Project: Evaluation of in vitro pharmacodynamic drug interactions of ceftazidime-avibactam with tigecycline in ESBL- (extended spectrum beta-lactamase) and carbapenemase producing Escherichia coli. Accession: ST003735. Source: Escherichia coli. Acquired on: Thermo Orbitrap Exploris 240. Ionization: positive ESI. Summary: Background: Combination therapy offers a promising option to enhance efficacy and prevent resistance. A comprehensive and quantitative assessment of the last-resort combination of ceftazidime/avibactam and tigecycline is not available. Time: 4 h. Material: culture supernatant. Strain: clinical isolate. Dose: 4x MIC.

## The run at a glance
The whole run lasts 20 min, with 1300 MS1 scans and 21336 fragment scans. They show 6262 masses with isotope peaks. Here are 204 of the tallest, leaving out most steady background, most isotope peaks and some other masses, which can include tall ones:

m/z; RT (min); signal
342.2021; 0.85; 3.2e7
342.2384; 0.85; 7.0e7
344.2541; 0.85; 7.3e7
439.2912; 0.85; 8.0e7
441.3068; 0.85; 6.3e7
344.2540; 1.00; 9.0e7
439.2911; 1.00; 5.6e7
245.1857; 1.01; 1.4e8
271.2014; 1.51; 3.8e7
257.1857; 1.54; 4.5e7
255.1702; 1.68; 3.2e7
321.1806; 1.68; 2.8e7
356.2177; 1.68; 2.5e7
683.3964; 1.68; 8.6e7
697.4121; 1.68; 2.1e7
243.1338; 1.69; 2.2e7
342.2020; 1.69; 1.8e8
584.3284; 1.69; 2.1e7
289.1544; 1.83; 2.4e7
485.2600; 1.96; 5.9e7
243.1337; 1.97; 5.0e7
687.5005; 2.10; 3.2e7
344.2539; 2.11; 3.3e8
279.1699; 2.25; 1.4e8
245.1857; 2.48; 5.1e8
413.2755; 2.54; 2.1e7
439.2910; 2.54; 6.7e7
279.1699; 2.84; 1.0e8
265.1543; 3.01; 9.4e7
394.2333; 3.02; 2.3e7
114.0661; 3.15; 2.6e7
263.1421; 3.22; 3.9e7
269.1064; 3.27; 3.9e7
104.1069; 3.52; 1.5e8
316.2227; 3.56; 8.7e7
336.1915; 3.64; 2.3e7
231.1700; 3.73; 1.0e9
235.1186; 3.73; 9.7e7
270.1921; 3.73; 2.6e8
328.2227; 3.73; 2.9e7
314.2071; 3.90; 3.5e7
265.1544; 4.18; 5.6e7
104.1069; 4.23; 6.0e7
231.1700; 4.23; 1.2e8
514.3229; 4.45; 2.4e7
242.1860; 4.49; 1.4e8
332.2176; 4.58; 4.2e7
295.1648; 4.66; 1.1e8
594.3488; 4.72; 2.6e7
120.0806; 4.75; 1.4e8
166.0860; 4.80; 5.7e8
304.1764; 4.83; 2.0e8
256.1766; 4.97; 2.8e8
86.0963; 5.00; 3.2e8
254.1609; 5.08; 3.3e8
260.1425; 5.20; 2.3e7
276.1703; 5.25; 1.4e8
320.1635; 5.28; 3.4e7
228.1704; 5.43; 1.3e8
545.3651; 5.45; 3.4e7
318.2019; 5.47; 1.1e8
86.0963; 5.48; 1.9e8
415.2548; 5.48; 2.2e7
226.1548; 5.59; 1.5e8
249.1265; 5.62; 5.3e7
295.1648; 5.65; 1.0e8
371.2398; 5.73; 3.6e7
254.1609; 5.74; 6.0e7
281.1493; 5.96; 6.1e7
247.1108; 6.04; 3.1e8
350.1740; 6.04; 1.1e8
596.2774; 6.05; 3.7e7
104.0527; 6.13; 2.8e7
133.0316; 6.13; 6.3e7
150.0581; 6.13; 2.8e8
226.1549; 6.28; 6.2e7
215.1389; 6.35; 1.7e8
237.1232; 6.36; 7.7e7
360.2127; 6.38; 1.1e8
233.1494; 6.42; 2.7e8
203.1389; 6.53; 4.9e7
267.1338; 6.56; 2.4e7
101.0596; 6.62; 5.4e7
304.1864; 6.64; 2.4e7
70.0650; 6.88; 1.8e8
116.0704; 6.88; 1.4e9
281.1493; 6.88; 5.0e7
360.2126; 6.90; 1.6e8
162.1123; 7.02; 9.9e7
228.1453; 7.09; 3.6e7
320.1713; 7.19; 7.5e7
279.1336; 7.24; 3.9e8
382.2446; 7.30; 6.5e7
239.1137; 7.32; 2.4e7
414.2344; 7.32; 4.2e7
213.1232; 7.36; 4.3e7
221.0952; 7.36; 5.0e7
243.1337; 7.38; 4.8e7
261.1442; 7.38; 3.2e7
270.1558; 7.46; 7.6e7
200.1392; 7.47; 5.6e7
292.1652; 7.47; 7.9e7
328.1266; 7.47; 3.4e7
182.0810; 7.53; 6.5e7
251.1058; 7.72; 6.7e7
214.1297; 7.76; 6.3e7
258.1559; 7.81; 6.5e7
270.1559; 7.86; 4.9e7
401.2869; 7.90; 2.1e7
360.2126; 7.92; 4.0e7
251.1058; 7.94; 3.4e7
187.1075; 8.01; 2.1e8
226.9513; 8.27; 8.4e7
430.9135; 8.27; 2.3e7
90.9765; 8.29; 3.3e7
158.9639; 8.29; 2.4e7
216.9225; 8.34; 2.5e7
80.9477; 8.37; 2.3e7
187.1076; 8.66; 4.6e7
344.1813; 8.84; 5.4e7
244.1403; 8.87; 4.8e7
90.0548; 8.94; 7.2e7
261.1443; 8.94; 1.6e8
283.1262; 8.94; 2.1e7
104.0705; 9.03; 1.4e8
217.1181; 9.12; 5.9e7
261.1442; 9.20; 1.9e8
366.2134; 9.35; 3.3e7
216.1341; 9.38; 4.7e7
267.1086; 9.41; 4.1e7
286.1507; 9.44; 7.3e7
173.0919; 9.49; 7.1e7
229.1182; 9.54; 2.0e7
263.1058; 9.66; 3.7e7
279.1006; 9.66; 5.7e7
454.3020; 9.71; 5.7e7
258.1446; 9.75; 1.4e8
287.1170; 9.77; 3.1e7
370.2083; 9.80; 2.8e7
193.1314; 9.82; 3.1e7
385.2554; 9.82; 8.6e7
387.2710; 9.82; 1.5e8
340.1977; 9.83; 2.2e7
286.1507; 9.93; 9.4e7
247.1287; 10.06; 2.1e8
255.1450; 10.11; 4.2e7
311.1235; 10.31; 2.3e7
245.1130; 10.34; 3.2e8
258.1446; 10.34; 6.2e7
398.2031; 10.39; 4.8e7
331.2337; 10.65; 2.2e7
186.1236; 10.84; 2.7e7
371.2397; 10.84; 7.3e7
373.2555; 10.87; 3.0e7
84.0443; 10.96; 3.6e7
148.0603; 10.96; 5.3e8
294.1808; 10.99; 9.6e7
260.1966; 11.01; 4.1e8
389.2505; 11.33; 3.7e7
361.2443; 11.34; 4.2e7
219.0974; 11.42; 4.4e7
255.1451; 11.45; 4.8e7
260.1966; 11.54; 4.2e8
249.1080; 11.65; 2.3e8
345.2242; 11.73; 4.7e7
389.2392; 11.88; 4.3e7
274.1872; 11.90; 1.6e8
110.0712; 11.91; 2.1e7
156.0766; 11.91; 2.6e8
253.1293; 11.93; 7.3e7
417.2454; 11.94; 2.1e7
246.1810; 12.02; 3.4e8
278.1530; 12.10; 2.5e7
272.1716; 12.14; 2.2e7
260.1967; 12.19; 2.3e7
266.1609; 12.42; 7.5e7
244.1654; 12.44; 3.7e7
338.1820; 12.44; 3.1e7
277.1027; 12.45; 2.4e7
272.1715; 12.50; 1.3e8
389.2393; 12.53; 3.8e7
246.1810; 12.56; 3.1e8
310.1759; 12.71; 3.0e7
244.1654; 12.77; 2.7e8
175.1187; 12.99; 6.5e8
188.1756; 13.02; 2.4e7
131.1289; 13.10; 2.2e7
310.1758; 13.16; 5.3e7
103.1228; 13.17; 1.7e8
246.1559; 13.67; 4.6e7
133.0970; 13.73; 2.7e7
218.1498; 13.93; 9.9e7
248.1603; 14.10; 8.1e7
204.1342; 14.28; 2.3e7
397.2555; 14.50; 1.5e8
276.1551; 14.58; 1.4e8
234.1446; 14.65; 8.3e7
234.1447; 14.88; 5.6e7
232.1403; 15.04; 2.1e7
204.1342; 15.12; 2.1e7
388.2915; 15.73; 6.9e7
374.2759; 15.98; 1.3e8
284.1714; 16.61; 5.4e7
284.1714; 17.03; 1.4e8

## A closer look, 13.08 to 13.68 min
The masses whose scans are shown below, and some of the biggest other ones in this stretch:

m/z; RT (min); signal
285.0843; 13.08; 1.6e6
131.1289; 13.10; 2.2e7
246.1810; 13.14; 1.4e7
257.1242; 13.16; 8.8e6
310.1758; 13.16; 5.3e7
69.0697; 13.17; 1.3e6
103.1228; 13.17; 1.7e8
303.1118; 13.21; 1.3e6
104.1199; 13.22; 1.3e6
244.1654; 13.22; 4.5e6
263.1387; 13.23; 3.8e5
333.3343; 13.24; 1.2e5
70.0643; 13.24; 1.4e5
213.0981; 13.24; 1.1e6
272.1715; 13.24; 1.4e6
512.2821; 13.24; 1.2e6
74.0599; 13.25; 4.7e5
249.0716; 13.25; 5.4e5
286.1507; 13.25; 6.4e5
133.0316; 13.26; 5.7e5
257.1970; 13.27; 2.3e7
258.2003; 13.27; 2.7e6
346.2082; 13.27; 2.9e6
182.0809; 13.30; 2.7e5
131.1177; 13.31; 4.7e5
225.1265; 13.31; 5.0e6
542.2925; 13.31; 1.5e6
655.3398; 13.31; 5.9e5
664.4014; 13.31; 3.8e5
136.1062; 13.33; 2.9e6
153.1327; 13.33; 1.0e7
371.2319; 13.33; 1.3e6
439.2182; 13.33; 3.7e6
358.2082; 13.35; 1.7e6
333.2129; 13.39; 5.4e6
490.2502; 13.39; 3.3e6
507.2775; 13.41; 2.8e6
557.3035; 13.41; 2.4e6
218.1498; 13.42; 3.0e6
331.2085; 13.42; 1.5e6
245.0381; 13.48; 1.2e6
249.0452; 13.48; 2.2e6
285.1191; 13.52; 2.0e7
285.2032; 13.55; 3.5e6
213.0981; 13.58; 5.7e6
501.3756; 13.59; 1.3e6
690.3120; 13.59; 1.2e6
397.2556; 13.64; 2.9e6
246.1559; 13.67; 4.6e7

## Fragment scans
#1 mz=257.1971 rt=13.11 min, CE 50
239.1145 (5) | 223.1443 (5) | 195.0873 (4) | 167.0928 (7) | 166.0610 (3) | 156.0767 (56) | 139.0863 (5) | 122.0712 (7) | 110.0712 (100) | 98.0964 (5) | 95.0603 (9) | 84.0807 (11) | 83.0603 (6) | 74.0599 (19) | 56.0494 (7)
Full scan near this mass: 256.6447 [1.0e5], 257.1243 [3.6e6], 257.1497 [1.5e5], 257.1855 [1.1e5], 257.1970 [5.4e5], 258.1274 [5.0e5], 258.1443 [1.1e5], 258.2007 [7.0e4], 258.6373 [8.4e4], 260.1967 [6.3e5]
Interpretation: Best ion formula, uncertain: C12H25N4O2+. Confidence 0.61. The spectrum may be mixed.

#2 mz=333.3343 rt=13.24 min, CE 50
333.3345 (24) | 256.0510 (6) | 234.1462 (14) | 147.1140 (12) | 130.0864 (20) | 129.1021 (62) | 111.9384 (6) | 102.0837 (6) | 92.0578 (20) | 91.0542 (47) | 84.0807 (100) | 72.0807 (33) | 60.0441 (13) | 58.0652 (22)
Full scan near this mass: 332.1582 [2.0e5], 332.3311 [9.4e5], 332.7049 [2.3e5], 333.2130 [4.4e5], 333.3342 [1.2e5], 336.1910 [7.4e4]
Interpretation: [M]+ of C23H42N: Benzyl-dimethyl-tetradecylammonium, CCCCCCCCCCCCCC[N+](C)(C)Cc1ccccc1, or an isomer much like it. Confidence 0.90. Class: Benzene and substituted derivatives. What was isolated is the M+1 isotope of that ion. The spectrum may be mixed.

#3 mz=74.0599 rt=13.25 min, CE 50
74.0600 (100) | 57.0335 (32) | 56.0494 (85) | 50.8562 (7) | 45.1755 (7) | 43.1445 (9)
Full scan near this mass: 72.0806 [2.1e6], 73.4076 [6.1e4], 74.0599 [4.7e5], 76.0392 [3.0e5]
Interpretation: Neutral losses: NH3 to 57.0335, H2O to 56.0494. Likely formula C3H7NO ([M+H]+, ion C3H8NO+). Confidence 0.89.
Ranked candidates for C3H7NO [M+H]+: Aminoacetone, CC(=O)CN 39%; Propanamide, CCC(N)=O 9%; 2-aminoprop-2-en-1-ol, C=C(N)CO 3%; none of these 49%

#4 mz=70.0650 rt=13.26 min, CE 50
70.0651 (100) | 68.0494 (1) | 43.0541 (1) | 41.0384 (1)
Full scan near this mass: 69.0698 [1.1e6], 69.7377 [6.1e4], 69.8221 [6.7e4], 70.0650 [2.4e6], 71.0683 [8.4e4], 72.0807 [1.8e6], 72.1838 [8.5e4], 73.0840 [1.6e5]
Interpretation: Neutral losses: HCN to 43.0541. Ion formula C4H8N+; adduct and structure open. May be an in-source fragment. Confidence 0.99.

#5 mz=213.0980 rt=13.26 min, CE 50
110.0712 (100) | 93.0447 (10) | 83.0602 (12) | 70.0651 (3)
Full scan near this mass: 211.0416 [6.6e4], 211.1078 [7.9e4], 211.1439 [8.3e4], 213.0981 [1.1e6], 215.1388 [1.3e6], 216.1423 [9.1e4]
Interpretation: [M+H]+ of C8H12N4O3; probably Histidylglycine, NC(Cc1c[nH]cn1)C(=O)NCC(=O)O or a near isomer. Confidence 0.71. Class: Carboxylic acids and derivatives.

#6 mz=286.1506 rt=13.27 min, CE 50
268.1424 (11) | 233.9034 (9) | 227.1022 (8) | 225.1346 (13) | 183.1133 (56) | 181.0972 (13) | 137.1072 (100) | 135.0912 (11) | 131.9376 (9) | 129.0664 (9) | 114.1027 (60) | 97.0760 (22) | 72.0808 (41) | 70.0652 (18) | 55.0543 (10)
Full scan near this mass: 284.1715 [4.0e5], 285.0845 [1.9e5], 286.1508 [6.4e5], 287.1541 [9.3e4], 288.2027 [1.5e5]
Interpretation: Best ion formula, uncertain: C11H20N5O4+. Confidence 0.80.

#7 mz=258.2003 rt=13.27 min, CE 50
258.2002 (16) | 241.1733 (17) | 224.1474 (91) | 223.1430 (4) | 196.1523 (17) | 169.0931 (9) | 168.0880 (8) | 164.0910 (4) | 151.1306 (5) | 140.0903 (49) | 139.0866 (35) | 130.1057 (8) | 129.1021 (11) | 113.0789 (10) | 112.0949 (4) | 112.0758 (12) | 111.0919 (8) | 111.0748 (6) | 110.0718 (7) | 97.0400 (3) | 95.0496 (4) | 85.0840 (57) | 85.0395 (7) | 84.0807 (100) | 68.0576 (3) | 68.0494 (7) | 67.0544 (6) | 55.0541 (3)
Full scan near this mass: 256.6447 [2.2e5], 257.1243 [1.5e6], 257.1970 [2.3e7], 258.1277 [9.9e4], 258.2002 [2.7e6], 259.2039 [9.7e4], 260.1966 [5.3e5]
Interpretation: Neutral losses: NH3 to 241.1733. Best ion formula, uncertain: C12H25N4O2+. What was isolated is the M+1 isotope of that ion.

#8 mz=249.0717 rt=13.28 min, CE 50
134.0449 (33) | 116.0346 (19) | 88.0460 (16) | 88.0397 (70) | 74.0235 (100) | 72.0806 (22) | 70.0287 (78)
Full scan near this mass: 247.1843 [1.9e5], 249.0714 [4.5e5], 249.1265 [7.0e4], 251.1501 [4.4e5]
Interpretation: Tentatively Aspartyl-Aspartate, NC(CC(=O)O)C(=O)NC(CC(=O)O)C(=O)O or a related isomer (C8H12N2O7, [M+H]+). Confidence 0.56. Class: Carboxylic acids and derivatives.

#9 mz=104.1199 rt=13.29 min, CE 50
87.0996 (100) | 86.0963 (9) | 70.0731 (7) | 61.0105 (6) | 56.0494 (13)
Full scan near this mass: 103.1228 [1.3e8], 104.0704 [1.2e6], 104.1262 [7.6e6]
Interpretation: Formula: undetermined. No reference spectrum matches. The spectrum may be mixed.

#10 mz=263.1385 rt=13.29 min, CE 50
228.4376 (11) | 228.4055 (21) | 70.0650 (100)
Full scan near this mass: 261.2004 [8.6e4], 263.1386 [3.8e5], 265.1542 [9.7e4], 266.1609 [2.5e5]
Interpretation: Likely formula C14H18N2O3 ([M+H]+, ion C14H19N2O3+). This scan alone may not settle the call. Confidence 0.91.
Ranked candidates for C14H18N2O3 [M+H]+: Prolylyphenylalanine, O=C(O)C(Cc1ccccc1)NC(=O)C1CCCN1 29%; none of these 71%

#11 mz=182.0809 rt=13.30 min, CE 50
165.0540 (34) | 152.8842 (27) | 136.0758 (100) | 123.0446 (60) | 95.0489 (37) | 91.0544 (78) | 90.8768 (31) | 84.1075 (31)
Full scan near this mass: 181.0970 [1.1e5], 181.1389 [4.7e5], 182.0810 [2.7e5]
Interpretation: Neutral losses: NH3 to 165.0540, CH2O2 to 136.0758. Likely Tyrosine, NC(Cc1ccc(O)cc1)C(=O)O (C9H11NO3, [M+H]+). Confidence 0.88. Class: Carboxylic acids and derivatives.
Ranked candidates for C9H11NO3 [M+H]+: Tyrosine, NC(Cc1ccc(O)cc1)C(=O)O 88%; none of these 12%

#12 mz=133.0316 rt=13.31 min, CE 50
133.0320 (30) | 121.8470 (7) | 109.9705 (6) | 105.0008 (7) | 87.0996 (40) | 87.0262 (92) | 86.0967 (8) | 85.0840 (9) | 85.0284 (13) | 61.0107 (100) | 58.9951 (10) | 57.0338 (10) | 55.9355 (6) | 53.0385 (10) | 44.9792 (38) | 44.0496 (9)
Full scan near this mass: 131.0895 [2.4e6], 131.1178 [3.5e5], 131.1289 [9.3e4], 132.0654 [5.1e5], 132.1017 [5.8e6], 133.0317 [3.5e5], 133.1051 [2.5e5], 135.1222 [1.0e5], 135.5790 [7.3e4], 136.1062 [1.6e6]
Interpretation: Neutral losses: CH2O2 to 87.0262, CH4S to 85.0284. Likely formula C5H8O2S ([M+H]+, ion C5H9O2S+). Confidence 0.72.
Ranked candidates for C5H8O2S [M+H]+: 3-methylsulfanyloxolan-2-one, CSC1CCOC1=O 19%; none of these 81%

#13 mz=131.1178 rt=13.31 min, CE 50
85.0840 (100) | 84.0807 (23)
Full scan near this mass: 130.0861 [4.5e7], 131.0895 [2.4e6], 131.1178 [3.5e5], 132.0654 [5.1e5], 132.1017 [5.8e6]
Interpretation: Likely formula C6H14N2O ([M+H]+, ion C6H15N2O+). Much of the strong signal is not assigned to this ion. The spectrum may be mixed.

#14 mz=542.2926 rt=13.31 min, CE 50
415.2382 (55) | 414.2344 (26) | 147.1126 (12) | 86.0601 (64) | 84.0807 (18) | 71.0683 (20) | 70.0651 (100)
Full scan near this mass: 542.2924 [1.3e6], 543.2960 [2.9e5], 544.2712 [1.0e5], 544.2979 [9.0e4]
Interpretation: Best ion formula, uncertain: C23H40N7O8+. This scan alone may not settle the call. Confidence 0.71.

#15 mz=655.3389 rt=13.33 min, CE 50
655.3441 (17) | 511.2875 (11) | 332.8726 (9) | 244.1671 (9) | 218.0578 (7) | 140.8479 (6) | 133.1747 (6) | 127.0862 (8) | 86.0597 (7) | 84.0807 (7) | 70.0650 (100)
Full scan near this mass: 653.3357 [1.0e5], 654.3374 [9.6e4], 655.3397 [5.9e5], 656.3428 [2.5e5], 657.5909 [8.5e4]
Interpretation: Best ion formula, uncertain: C28H47N8O10+. Confidence 0.69. Class: Polypeptides.

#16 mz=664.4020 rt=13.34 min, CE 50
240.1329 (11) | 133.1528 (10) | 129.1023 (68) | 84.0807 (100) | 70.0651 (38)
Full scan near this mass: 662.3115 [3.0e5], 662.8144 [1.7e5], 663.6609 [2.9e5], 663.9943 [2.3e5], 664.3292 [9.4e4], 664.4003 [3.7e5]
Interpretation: By mass alone: 129.1023 C6H13N2O+, 84.0807 C5H10N+, 70.0651 C4H8N+. Possible markers: 84.0807 (lysine or pipecolate immonium), 70.0651 (proline immonium). Formula: undetermined. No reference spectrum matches.

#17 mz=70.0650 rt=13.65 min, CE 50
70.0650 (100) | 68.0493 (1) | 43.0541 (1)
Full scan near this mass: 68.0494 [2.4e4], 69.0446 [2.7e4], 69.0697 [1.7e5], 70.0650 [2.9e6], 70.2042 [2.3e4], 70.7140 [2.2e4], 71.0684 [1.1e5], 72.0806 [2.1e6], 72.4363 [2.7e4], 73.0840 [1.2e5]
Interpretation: Neutral losses: HCN to 43.0541. Ion formula C4H8N+; adduct and structure open.

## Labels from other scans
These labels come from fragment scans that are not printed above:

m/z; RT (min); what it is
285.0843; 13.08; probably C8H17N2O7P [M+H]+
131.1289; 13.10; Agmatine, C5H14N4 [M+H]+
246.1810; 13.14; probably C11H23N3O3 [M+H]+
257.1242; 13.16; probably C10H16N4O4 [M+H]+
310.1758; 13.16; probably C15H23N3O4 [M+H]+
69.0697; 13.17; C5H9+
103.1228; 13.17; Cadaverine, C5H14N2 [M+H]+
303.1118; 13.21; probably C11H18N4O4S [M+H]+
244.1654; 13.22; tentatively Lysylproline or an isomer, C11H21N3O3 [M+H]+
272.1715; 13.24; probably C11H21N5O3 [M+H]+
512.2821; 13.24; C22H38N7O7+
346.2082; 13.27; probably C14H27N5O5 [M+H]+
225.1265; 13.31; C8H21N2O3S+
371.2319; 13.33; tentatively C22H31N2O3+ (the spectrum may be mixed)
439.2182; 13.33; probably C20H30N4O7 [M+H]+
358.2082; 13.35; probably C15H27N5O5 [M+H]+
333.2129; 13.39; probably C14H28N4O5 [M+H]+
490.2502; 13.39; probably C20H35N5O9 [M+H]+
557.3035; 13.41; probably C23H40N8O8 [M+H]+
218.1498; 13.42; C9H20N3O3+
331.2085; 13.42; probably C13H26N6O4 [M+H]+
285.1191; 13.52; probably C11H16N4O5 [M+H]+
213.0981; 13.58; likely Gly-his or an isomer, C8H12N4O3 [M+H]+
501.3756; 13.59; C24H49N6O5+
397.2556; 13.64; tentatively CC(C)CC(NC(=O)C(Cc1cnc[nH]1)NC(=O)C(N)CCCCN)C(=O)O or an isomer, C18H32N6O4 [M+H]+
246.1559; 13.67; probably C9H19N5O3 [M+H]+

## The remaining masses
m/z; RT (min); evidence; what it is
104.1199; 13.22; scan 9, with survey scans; probably an isotope peak of 103.1228
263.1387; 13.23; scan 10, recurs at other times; probably C14H18N2O3 [M+H]+ (perhaps background, or a peak's tail)
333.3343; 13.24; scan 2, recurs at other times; perhaps an isotope peak of C23H42N+ (perhaps background, or a peak's tail)
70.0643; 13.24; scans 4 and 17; C4H8N+
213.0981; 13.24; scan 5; likely Histidylglycine or an isomer, C8H12N4O3 [M+H]+
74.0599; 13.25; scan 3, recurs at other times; probably C3H7NO [M+H]+ (perhaps background, or a peak's tail)
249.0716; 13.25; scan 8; tentatively Aspartyl-Aspartate or an isomer, C8H12N2O7 [M+H]+
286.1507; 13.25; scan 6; tentatively C11H20N5O4+
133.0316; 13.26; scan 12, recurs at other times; probably C5H8O2S [M+H]+ (perhaps background, or a peak's tail)
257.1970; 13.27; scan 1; tentatively C12H25N4O2+ (the spectrum may be mixed)
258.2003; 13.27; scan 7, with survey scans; probably an isotope peak of 257.1970
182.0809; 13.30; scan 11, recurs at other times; likely Tyrosine, C9H11NO3 [M+H]+ (perhaps background, or a peak's tail)
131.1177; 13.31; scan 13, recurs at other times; probably C6H14N2O [M+H]+ (the spectrum may be mixed) (perhaps background, or a peak's tail)
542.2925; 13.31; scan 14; tentatively C23H40N7O8+
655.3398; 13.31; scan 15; tentatively C28H47N8O10+
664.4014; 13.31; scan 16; unlabelled
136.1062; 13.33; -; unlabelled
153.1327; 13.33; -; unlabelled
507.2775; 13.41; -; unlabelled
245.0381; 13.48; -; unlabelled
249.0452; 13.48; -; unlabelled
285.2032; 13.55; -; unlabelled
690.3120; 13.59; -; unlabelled